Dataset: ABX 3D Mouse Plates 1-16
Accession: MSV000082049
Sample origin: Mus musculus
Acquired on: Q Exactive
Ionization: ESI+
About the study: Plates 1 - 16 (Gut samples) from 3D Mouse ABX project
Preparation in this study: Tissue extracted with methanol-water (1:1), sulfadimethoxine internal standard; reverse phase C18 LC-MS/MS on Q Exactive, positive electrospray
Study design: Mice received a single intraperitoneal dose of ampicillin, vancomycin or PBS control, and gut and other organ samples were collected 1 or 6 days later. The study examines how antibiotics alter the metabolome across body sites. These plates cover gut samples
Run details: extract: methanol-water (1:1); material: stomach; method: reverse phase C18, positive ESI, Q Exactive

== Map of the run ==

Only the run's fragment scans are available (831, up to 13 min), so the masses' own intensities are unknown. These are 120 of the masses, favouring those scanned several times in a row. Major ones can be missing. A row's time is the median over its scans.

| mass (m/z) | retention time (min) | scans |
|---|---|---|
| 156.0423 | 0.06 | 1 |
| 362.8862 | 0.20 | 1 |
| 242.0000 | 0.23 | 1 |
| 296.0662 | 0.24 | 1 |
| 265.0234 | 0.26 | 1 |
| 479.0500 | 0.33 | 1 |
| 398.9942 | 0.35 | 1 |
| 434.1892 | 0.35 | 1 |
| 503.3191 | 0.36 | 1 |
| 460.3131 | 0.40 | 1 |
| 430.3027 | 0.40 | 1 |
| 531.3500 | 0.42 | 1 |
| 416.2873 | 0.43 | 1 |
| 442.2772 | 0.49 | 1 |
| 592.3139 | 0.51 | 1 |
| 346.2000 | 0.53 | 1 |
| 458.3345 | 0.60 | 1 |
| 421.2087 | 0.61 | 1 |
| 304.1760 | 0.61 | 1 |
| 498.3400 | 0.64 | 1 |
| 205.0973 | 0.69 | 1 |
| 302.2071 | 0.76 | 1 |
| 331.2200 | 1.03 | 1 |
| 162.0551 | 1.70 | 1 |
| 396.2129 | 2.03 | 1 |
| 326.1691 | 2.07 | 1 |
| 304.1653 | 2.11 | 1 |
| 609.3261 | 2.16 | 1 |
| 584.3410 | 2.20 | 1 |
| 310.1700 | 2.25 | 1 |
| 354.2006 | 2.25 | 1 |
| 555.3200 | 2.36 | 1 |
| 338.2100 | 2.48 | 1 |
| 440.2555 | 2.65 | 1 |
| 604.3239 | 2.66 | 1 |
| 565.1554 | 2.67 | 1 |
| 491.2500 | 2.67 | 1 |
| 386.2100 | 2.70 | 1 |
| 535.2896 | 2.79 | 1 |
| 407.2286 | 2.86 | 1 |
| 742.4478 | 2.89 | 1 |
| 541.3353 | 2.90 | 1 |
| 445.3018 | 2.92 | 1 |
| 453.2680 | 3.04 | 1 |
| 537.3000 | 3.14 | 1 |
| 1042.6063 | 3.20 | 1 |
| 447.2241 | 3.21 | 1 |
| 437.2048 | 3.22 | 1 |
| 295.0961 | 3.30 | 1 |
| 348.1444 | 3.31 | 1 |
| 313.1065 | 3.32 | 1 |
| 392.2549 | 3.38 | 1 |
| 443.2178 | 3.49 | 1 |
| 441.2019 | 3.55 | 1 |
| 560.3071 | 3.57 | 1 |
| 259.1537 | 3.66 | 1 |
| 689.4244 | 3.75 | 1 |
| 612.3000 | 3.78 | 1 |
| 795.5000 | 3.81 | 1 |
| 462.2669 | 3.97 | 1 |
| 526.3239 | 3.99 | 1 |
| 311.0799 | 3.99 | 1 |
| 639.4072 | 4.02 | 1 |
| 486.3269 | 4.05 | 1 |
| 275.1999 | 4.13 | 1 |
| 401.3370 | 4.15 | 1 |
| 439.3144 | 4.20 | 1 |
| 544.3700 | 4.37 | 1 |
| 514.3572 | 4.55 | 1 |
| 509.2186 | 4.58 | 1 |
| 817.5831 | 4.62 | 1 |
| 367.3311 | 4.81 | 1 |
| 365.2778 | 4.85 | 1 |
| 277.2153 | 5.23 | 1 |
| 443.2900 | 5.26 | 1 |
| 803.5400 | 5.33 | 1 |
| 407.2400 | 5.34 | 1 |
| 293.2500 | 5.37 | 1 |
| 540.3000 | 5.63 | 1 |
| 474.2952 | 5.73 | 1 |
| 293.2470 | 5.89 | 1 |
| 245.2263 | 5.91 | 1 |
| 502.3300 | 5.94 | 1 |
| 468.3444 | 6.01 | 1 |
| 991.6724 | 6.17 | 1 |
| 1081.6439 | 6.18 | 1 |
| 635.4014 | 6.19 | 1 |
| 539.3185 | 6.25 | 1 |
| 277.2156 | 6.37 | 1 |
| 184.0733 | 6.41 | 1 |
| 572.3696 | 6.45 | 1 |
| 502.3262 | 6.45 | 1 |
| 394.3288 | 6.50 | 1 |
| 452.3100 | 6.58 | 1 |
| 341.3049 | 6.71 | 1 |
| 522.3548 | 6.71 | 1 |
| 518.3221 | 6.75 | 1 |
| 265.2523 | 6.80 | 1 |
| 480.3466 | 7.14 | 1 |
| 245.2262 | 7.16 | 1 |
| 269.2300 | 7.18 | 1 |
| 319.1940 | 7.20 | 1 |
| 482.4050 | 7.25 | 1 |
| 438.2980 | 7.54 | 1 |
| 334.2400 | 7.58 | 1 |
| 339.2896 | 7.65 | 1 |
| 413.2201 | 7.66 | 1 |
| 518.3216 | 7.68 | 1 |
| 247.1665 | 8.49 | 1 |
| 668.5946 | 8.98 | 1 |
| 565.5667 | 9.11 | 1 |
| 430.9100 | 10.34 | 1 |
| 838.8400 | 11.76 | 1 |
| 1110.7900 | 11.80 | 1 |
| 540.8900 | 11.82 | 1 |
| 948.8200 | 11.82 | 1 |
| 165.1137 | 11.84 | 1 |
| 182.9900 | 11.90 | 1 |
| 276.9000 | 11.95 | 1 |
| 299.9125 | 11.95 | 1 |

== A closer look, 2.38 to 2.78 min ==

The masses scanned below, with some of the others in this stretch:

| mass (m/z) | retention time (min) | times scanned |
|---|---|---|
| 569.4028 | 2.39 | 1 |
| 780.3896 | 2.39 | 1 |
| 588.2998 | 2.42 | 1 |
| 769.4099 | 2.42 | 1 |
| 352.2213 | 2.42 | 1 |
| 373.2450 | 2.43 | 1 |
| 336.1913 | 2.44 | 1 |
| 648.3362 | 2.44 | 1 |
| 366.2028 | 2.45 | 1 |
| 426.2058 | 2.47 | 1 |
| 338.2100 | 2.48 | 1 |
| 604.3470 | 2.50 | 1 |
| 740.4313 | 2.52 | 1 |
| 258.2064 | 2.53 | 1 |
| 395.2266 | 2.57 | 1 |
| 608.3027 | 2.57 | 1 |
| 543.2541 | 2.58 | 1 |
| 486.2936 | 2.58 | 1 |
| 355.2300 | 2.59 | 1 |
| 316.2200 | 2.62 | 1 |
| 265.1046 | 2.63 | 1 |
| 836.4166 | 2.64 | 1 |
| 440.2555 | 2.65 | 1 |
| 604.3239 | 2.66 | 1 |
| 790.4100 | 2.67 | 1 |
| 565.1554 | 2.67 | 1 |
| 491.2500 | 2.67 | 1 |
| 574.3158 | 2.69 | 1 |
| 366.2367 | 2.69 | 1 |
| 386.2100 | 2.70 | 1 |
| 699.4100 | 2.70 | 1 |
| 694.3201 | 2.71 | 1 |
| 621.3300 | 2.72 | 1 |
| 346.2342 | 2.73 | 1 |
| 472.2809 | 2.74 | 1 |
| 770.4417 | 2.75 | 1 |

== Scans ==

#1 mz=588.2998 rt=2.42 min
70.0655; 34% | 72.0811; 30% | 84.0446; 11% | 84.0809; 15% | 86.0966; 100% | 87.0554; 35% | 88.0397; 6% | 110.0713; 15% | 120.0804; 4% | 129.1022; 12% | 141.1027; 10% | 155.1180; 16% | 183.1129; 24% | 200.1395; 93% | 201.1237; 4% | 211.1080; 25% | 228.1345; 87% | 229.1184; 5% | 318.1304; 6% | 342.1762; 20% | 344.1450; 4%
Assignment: Likely formula C24H41N7O10 ([M+H]+, ion C24H42N7O10+).
Assigned peaks:
  344.1450 = C14H22N3O7+
  229.1184 = C10H17N2O4+
  228.1345 = C10H18N3O3+
  211.1080 = C10H15N2O3+
  201.1237 = C9H17N2O3+
  200.1395 = C9H18N3O2+
  183.1129 = C9H15N2O2+
  155.1180 = C8H15N2O+
  141.1027 = C7H13N2O+
  129.1022 = C6H13N2O+
  120.0804 = C8H10N+
  110.0713 = C5H8N3+
  88.0397 = C3H6NO2+
  87.0554 = C3H7N2O+
  86.0966 = C5H12N+
  84.0809 = C5H10N+
  84.0446 = C4H6NO+
  72.0811 = C4H10N+
  70.0655 = C4H8N+

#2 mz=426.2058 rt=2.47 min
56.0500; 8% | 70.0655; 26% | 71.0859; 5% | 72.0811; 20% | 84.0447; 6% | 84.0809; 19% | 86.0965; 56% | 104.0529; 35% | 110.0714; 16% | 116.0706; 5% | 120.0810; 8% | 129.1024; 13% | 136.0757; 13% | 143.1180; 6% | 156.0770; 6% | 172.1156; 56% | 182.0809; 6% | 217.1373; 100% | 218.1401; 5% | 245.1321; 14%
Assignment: Tentatively Met-Leu-Tyr, CSCCC(N)C(=O)NC(CC(C)C)C(=O)NC(Cc1ccc(O)cc1)C(=O)O or a related isomer (C20H31N3O5S, [M+H]+).
Assigned peaks:
  217.1373 = C10H21N2OS+
  182.0809 = C9H12NO3+
  172.1156 = C9H18NS+
  156.0770 = C6H10N3O2+
  143.1180 = C7H15N2O+
  136.0757 = C8H10NO+
  129.1024 = C6H13N2O+
  120.0810 = C8H10N+
  116.0706 = C5H10NO2+
  110.0714 = C5H8N3+
  104.0529 = C4H10NS+
  86.0965 = C5H12N+
  84.0809 = C5H10N+
  84.0447 = C4H6NO+
  72.0811 = C4H10N+
  71.0859 = C5H11+
  70.0655 = C4H8N+
  56.0500 = C3H6N+

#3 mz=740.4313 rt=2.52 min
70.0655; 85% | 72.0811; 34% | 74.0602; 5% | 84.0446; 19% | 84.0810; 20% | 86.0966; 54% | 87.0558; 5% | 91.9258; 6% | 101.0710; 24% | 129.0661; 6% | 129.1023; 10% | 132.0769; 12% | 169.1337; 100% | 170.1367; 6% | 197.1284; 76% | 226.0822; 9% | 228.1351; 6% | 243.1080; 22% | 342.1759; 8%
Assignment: The ion is C33H58N9O10+. Likely class: Polypeptides.
Assigned peaks:
  342.1759 = C13H28NO9+
  228.1351 = C10H18N3O3+
  226.0822 = C9H12N3O4+
  197.1284 = C10H17N2O2+
  169.1337 = C9H17N2O+
  132.0769 = C4H10N3O2+
  129.1023 = C6H13N2O+
  129.0661 = C5H9N2O2+
  101.0710 = C4H9N2O+
  87.0558 = C3H7N2O+
  86.0966 = C5H12N+
  84.0810 = C5H10N+
  84.0446 = C4H6NO+
  74.0602 = C3H8NO+
  72.0811 = C4H10N+
  70.0655 = C4H8N+

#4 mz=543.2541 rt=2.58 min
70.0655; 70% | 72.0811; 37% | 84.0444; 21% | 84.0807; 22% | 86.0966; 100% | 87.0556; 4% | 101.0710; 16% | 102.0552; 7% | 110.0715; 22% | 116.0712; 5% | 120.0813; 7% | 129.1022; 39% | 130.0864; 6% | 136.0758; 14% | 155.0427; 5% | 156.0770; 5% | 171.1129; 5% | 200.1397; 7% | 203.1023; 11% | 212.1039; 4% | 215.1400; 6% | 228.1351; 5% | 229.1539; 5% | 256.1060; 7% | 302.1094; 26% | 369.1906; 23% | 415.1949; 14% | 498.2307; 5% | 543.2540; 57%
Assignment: By mass alone: 171.1129 C8H15N2O2+, 156.0770 C6H10N3O2+, 136.0758 C8H10NO+, 130.0864 C6H12NO2+, 129.1022 C6H13N2O+, 120.0813 C8H10N+, 116.0712 C5H10NO2+, 110.0715 C5H8N3+, 102.0552 C4H8NO2+, 101.0710 C4H9N2O+, 86.0966 C5H12N+, 84.0807 C5H10N+, 84.0444 C4H6NO+, 72.0811 C4H10N+, 70.0655 C4H8N+. Often a marker: 110.0715 (histidine immonium), 86.0966 (leucine or isoleucine immonium), 84.0807 (lysine or pipecolate immonium); isomers are possible. Ranked ion formulas (unconfirmed): C25H39N2O11+, score 0.38.

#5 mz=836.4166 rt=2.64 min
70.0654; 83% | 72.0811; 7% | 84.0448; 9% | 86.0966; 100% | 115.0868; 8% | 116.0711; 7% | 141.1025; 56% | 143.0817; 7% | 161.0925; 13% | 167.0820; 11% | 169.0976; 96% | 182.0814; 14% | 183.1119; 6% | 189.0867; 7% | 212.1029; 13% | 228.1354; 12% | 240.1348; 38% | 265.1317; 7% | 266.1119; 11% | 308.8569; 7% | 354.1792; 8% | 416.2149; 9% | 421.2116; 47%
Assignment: Best ion formula, uncertain: C37H58N9O13+. Likely class: Carboxylic acids and derivatives.
Assigned peaks:
  240.1348 = C11H18N3O3+
  212.1029 = C9H14N3O3+
  189.0867 = C7H13N2O4+
  182.0814 = C9H12NO3+
  169.0976 = C8H13N2O2+
  167.0820 = C8H11N2O2+
  161.0925 = C6H13N2O3+
  143.0817 = C6H11N2O2+
  141.1025 = C7H13N2O+
  116.0711 = C5H10NO2+
  115.0868 = C5H11N2O+
  86.0966 = C5H12N+
  84.0448 = C4H6NO+
  72.0811 = C4H10N+
  70.0654 = C4H8N+

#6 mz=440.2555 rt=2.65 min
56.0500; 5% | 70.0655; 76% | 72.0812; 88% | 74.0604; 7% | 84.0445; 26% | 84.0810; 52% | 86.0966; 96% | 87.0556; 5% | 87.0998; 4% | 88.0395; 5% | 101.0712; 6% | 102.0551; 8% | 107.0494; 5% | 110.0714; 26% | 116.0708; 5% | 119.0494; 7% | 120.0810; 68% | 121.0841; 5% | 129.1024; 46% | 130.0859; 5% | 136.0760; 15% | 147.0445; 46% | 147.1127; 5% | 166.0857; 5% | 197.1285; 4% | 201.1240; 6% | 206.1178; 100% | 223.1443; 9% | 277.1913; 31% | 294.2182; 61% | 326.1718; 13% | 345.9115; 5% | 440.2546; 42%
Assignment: Likely formula C25H33N3O4 ([M+H]+, ion C25H34N3O4+). A better scan would help confirm this.
Assigned peaks:
  440.2546 = precursor
  294.2182 = C16H28N3O2+ (loss of C9H6O2)
  277.1913 = C16H25N2O2+ (loss of C9H9NO2)
  223.1443 = C12H19N2O2+
  206.1178 = C12H16NO2+
  201.1240 = C9H17N2O3+
  197.1285 = C10H17N2O2+
  166.0857 = C9H12NO2+
  147.1127 = C6H15N2O2+
  147.0445 = C9H7O2+
  136.0760 = C8H10NO+
  130.0859 = C6H12NO2+
  129.1024 = C6H13N2O+
  120.0810 = C8H10N+
  119.0494 = C8H7O+
  116.0708 = C5H10NO2+
  110.0714 = C5H8N3+
  107.0494 = C7H7O+
  102.0551 = C4H8NO2+
  101.0712 = C4H9N2O+
  88.0395 = C3H6NO2+
  87.0556 = C3H7N2O+
  86.0966 = C5H12N+
  84.0810 = C5H10N+
  84.0445 = C4H6NO+
  74.0604 = C3H8NO+
  72.0812 = C4H10N+
  70.0655 = C4H8N+
  56.0500 = C3H6N+

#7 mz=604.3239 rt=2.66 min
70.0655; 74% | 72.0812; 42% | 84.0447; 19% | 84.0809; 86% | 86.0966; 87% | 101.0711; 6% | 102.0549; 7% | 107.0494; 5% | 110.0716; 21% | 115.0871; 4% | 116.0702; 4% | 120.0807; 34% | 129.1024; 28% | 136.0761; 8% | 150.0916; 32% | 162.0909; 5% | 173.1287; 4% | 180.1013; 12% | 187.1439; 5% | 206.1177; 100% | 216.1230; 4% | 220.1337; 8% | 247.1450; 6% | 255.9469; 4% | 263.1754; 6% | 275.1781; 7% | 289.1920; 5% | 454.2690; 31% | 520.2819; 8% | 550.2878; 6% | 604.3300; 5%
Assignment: By mass alone: 150.0916 C9H12NO+, 136.0761 C8H10NO+, 129.1024 C6H13N2O+, 120.0807 C8H10N+, 110.0716 C5H8N3+, 107.0494 C7H7O+, 102.0549 C4H8NO2+, 101.0711 C4H9N2O+, 86.0966 C5H12N+, 84.0809 C5H10N+, 84.0447 C4H6NO+, 72.0812 C4H10N+, 70.0655 C4H8N+. Often a marker: 120.0807 (phenylalanine immonium), 110.0716 (histidine immonium), 86.0966 (leucine or isoleucine immonium); isomers are possible.

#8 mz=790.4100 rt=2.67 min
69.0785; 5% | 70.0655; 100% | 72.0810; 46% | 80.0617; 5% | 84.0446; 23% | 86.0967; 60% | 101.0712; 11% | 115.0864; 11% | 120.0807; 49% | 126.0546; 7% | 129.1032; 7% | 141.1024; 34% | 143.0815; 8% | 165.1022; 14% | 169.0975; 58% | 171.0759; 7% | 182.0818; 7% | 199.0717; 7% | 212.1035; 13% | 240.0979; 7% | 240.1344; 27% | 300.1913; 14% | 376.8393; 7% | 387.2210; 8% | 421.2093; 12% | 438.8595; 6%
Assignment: Best ion formula, uncertain: C36H56N9O11+.
Structure candidates for C36H55N9O11 [M+H]+, most likely first:
  CC(C)CC(NC(=O)C(C)NC(=O)C1CCCN1C(=O)C(CO)NC(=O)C(CCC(N)=O)NC(=O)C(CCC(N)=O)NC(=O)C(N)Cc1ccccc1)C(=O)O (in silico) (11%)
  none of these (89%)
Assigned peaks:
  300.1913 = C14H26N3O4+
  240.1344 = C11H18N3O3+
  240.0979 = C10H14N3O4+
  212.1035 = C9H14N3O3+
  199.0717 = C8H11N2O4+
  182.0818 = C9H12NO3+
  171.0759 = C7H11N2O3+
  169.0975 = C8H13N2O2+
  165.1022 = C9H13N2O+
  143.0815 = C6H11N2O2+
  141.1024 = C7H13N2O+
  129.1032 = C6H13N2O+
  126.0546 = C6H8NO2+
  120.0807 = C8H10N+
  115.0864 = C5H11N2O+
  101.0712 = C4H9N2O+
  86.0967 = C5H12N+
  84.0446 = C4H6NO+
  72.0810 = C4H10N+
  70.0655 = C4H8N+

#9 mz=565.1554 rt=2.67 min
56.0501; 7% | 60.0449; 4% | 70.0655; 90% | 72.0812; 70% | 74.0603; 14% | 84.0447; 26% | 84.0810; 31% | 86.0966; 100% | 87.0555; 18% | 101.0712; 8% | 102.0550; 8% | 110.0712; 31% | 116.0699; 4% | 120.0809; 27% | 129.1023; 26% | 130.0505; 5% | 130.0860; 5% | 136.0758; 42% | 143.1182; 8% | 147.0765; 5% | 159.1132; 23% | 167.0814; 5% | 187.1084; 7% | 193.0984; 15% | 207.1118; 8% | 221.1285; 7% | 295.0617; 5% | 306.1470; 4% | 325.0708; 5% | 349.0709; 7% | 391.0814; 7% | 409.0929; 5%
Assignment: By mass alone: 159.1132 C7H15N2O2+, 147.0765 C5H11N2O3+, 143.1182 C7H15N2O+, 136.0758 C8H10NO+, 129.1023 C6H13N2O+, 120.0809 C8H10N+, 110.0712 C5H8N3+, 102.0550 C4H8NO2+, 101.0712 C4H9N2O+, 87.0555 C3H7N2O+, 86.0966 C5H12N+, 84.0810 C5H10N+, 84.0447 C4H6NO+, 74.0603 C3H8NO+, 72.0812 C4H10N+, 70.0655 C4H8N+, 56.0501 C3H6N+. Often a marker: 136.0758 (tyrosine immonium), 120.0809 (phenylalanine immonium), 110.0712 (histidine immonium); isomers are possible.

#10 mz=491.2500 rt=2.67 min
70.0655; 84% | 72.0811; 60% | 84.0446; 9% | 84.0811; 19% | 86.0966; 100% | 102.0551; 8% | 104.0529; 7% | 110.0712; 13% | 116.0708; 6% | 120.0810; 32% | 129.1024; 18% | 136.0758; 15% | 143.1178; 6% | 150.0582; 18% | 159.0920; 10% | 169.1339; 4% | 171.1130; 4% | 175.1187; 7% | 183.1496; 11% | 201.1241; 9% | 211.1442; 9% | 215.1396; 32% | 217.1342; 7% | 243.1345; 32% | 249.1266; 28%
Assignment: The ion is C21H39N4O7S+.
Assigned peaks:
  243.1345 = C11H19N2O4+
  217.1342 = C13H17N2O+
  215.1396 = C10H19N2O3+
  211.1442 = C11H19N2O2+
  201.1241 = C9H17N2O3+
  183.1496 = C10H19N2O+
  175.1187 = C6H15N4O2+
  171.1130 = C8H15N2O2+
  169.1339 = C9H17N2O+
  159.0920 = C10H11N2+
  150.0582 = C5H12NO2S+
  143.1178 = C7H15N2O+
  136.0758 = C8H10NO+
  129.1024 = C6H13N2O+
  120.0810 = C8H10N+
  116.0708 = C5H10NO2+
  110.0712 = C5H8N3+
  104.0529 = C4H10NS+
  102.0551 = C4H8NO2+
  86.0966 = C5H12N+
  84.0811 = C5H10N+
  84.0446 = C4H6NO+
  72.0811 = C4H10N+
  70.0655 = C4H8N+

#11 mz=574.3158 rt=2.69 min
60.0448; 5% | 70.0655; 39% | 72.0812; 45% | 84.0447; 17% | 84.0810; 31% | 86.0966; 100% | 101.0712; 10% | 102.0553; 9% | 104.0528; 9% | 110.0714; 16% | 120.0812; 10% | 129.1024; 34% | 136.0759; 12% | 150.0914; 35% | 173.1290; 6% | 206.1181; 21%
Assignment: By mass alone: 173.1290 C8H17N2O2+, 150.0914 C9H12NO+, 136.0759 C8H10NO+, 129.1024 C6H13N2O+, 120.0812 C8H10N+, 110.0714 C5H8N3+, 102.0553 C4H8NO2+, 101.0712 C4H9N2O+, 86.0966 C5H12N+, 84.0810 C5H10N+, 84.0447 C4H6NO+, 72.0812 C4H10N+, 70.0655 C4H8N+, 60.0448 C2H6NO+. Often a marker: 110.0714 (histidine immonium), 86.0966 (leucine or isoleucine immonium), 84.0810 (lysine or pipecolate immonium); isomers are possible. Ranked ion formulas (unconfirmed): C27H48N3O8S+, score 0.46.

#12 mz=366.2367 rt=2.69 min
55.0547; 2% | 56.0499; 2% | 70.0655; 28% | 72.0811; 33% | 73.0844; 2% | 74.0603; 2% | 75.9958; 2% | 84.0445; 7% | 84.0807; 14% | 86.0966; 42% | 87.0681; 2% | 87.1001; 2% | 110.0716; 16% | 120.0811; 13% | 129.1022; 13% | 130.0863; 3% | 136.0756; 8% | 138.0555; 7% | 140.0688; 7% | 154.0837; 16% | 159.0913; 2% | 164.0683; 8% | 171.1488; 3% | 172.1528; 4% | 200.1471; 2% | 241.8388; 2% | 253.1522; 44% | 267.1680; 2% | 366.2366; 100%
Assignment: Likely formula C17H33N3O4 ([M+Na]+, ion C17H33N3NaO4+).
Assigned peaks:
  366.2366 = precursor
  267.1680 = C12H24N2NaO3+ (loss of C5H9NO)
  253.1522 = C11H22N2NaO3+ (loss of C6H11NO)
  171.1488 = C9H19N2O+ (loss of C8H14NNaO3)
  164.0683 = C7H11NNaO2+
  159.0913 = C10H11N2+
  154.0837 = C6H13NNaO2+
  140.0688 = C5H11NNaO2+
  138.0555 = C7H8NO2+
  136.0756 = C8H10NO+
  130.0863 = C6H12NO2+
  129.1022 = C6H13N2O+
  120.0811 = C8H10N+
  110.0716 = C5H8N3+
  86.0966 = C5H12N+
  84.0807 = C5H10N+
  84.0445 = C4H6NO+
  74.0603 = C3H8NO+
  72.0811 = C4H10N+
  70.0655 = C4H8N+
  56.0499 = C3H6N+
  55.0547 = C4H7+

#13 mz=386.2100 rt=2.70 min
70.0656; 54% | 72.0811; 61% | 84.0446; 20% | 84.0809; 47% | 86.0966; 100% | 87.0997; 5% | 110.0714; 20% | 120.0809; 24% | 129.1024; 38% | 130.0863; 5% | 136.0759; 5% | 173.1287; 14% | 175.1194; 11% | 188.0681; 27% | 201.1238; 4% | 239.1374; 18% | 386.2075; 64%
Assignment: By mass alone: 173.1287 C8H17N2O2+, 136.0759 C8H10NO+, 129.1024 C6H13N2O+, 120.0809 C8H10N+, 110.0714 C5H8N3+, 86.0966 C5H12N+, 84.0809 C5H10N+, 84.0446 C4H6NO+, 72.0811 C4H10N+, 70.0656 C4H8N+. Often a marker: 120.0809 (phenylalanine immonium), 110.0714 (histidine immonium), 86.0966 (leucine or isoleucine immonium); isomers are possible.

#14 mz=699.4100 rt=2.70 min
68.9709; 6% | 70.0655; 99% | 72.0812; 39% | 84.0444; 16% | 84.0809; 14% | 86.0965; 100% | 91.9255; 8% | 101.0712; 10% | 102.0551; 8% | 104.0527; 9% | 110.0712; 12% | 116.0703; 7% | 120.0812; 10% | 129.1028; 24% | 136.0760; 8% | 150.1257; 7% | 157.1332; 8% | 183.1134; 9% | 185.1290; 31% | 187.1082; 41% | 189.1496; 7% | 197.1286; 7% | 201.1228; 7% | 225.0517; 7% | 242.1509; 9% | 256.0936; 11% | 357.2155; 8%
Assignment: By mass alone: 136.0760 C8H10NO+, 129.1028 C6H13N2O+, 120.0812 C8H10N+, 116.0703 C5H10NO2+, 110.0712 C5H8N3+, 102.0551 C4H8NO2+, 101.0712 C4H9N2O+, 86.0965 C5H12N+, 84.0809 C5H10N+, 84.0444 C4H6NO+, 72.0812 C4H10N+, 70.0655 C4H8N+. Often a marker: 86.0965 (leucine or isoleucine immonium), 84.0444 (glutamate or glutamine fragment), 70.0655 (proline immonium); isomers are possible.

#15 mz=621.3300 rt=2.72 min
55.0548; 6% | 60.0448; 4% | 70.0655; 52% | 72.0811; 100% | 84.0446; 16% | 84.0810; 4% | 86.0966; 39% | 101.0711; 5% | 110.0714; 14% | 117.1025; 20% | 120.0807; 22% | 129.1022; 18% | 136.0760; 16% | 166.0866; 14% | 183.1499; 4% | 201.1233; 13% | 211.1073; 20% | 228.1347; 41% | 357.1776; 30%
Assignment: Best ion formula, uncertain: C26H49N6O9S+. A better scan would help confirm this.
Assigned peaks:
  357.1776 = C15H25N4O6+
  228.1347 = C10H18N3O3+
  211.1073 = C10H15N2O3+
  201.1233 = C9H17N2O3+
  183.1499 = C10H19N2O+
  166.0866 = C9H12NO2+
  136.0760 = C8H10NO+
  129.1022 = C6H13N2O+
  120.0807 = C8H10N+
  117.1025 = C5H13N2O+
  110.0714 = C5H8N3+
  101.0711 = C4H9N2O+
  86.0966 = C5H12N+
  84.0810 = C5H10N+
  84.0446 = C4H6NO+
  72.0811 = C4H10N+
  70.0655 = C4H8N+
  60.0448 = C2H6NO+
  55.0548 = C4H7+

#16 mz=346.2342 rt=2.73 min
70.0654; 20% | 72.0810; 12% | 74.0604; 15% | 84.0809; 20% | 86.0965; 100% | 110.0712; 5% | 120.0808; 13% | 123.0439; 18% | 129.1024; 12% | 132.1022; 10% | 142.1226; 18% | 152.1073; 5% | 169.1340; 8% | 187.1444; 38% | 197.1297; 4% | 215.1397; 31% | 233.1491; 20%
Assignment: Likely formula C16H31N3O5 ([M+H]+, ion C16H32N3O5+). Likely class: Polypeptides.
Structure candidates for C16H31N3O5 [M+H]+, most likely first:
  Thr-Ile-Ile, CCC(C)C(NC(=O)C(NC(=O)C(N)C(C)O)C(C)CC)C(=O)O (13%)
  Thr-Ile-Leu, CCC(C)C(NC(=O)C(N)C(C)O)C(=O)NC(CC(C)C)C(=O)O (7%)
  Thr-Leu-Ile, CCC(C)C(NC(=O)C(CC(C)C)NC(=O)C(N)C(C)O)C(=O)O (5%)
  none of these (75%)
Assigned peaks:
  233.1491 = C10H21N2O4+ (loss of C6H11NO)
  215.1397 = C10H19N2O3+ (loss of C6H13NO2)
  187.1444 = C9H19N2O2+ (loss of C7H13NO3)
  169.1340 = C9H17N2O+ (loss of C7H15NO4)
  152.1073 = C9H14NO+ (loss of C7H18N2O4)
  142.1226 = C8H16NO+
  132.1022 = C6H14NO2+
  129.1024 = C6H13N2O+
  123.0439 = C7H7O2+
  120.0808 = C8H10N+
  110.0712 = C5H8N3+
  86.0965 = C5H12N+
  84.0809 = C5H10N+
  74.0604 = C3H8NO+
  72.0810 = C4H10N+
  70.0654 = C4H8N+

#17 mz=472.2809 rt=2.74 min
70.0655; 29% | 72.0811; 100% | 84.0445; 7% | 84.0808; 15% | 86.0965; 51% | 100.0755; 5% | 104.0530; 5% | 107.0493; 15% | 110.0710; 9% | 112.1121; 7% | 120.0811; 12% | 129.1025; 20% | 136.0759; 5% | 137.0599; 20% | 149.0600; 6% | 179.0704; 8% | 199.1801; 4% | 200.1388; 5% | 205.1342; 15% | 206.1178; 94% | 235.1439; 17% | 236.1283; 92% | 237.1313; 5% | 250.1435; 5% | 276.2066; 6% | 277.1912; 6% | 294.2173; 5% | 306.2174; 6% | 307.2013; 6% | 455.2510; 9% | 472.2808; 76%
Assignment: Likely formula C26H37N3O5 ([M+H]+, ion C26H38N3O5+). Likely class: Phenols. A better scan would help confirm this.
Structure candidates for C26H37N3O5 [M+H]+, most likely first:
  COc1cc(CCC(=O)NCCCN(CCCCN)C(=O)CCc2ccc(O)cc2)ccc1O (in silico) (10%)
  COc1cc(CCC(=O)N(CCCCN)CCCNC(=O)CCc2ccc(O)cc2)ccc1O (in silico) (4%)
  none of these (86%)
Assigned peaks:
  472.2808 = precursor
  307.2013 = C17H27N2O3+ (loss of C9H11NO2)
  306.2174 = C17H28N3O2+ (loss of C9H10O3)
  294.2173 = C16H28N3O2+ (loss of C10H10O3)
  277.1912 = C16H25N2O2+ (loss of C10H13NO3)
  276.2066 = C16H26N3O+ (loss of C10H12O4)
  250.1435 = C14H20NO3+
  236.1283 = C13H18NO3+
  235.1439 = C13H19N2O2+
  206.1178 = C12H16NO2+
  205.1342 = C12H17N2O+
  200.1388 = C9H18N3O2+
  199.1801 = C11H23N2O+
  179.0704 = C10H11O3+
  149.0600 = C9H9O2+
  137.0599 = C8H9O2+
  136.0759 = C8H10NO+
  129.1025 = C6H13N2O+
  120.0811 = C8H10N+
  112.1121 = C7H14N+
  110.0710 = C5H8N3+
  107.0493 = C7H7O+
  100.0755 = C5H10NO+
  86.0965 = C5H12N+
  84.0808 = C5H10N+
  84.0445 = C4H6NO+
  72.0811 = C4H10N+
  70.0655 = C4H8N+

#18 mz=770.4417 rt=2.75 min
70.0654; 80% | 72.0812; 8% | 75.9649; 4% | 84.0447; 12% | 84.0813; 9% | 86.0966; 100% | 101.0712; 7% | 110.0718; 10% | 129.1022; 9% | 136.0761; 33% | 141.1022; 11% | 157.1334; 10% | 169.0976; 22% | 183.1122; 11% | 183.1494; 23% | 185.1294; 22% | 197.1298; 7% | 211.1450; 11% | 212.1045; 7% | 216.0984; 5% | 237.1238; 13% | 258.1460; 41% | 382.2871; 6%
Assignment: By mass alone: 169.0976 C8H13N2O2+, 141.1022 C7H13N2O+, 136.0761 C8H10NO+, 129.1022 C6H13N2O+, 101.0712 C4H9N2O+, 86.0966 C5H12N+, 84.0813 C5H10N+, 84.0447 C4H6NO+, 72.0812 C4H10N+, 70.0654 C4H8N+. Often a marker: 136.0761 (tyrosine immonium), 86.0966 (leucine or isoleucine immonium), 70.0654 (proline immonium); isomers are possible.

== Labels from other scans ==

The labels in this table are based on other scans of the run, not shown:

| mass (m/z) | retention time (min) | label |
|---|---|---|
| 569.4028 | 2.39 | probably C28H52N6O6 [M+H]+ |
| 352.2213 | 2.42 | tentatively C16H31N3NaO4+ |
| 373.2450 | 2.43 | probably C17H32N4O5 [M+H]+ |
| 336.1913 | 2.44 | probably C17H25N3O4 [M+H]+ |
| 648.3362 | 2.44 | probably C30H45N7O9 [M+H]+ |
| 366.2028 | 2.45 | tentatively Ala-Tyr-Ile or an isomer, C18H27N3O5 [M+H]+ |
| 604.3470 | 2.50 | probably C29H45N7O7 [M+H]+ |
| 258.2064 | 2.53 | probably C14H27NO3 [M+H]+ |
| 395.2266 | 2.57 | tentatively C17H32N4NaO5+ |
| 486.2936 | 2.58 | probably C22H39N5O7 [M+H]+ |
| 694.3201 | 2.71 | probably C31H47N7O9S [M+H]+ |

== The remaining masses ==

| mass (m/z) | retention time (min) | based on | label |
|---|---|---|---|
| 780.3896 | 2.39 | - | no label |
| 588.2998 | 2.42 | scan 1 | probably C24H41N7O10 [M+H]+ |
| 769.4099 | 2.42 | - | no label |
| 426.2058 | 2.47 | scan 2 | tentatively Met-Leu-Tyr or an isomer, C20H31N3O5S [M+H]+ |
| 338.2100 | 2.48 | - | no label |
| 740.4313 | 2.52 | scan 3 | C33H58N9O10+ |
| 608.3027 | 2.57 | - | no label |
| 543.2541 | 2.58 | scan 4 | no label |
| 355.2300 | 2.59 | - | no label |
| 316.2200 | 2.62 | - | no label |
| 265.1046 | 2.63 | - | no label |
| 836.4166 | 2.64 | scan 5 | tentatively C37H58N9O13+ |
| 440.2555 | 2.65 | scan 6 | probably C25H33N3O4 [M+H]+ |
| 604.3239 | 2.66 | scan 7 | no label |
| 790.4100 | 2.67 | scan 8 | tentatively C36H56N9O11+ |
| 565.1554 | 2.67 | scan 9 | no label |
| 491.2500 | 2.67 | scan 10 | C21H39N4O7S+ |
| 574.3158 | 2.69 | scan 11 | no label |
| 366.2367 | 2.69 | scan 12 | probably C17H33N3O4 [M+Na]+ |
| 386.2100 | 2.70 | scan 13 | no label |
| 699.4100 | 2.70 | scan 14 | no label |
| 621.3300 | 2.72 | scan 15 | tentatively C26H49N6O9S+ |
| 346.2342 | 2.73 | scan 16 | probably C16H31N3O5 [M+H]+ |
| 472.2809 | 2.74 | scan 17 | probably C26H37N3O5 [M+H]+ |
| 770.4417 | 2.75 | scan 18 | no label |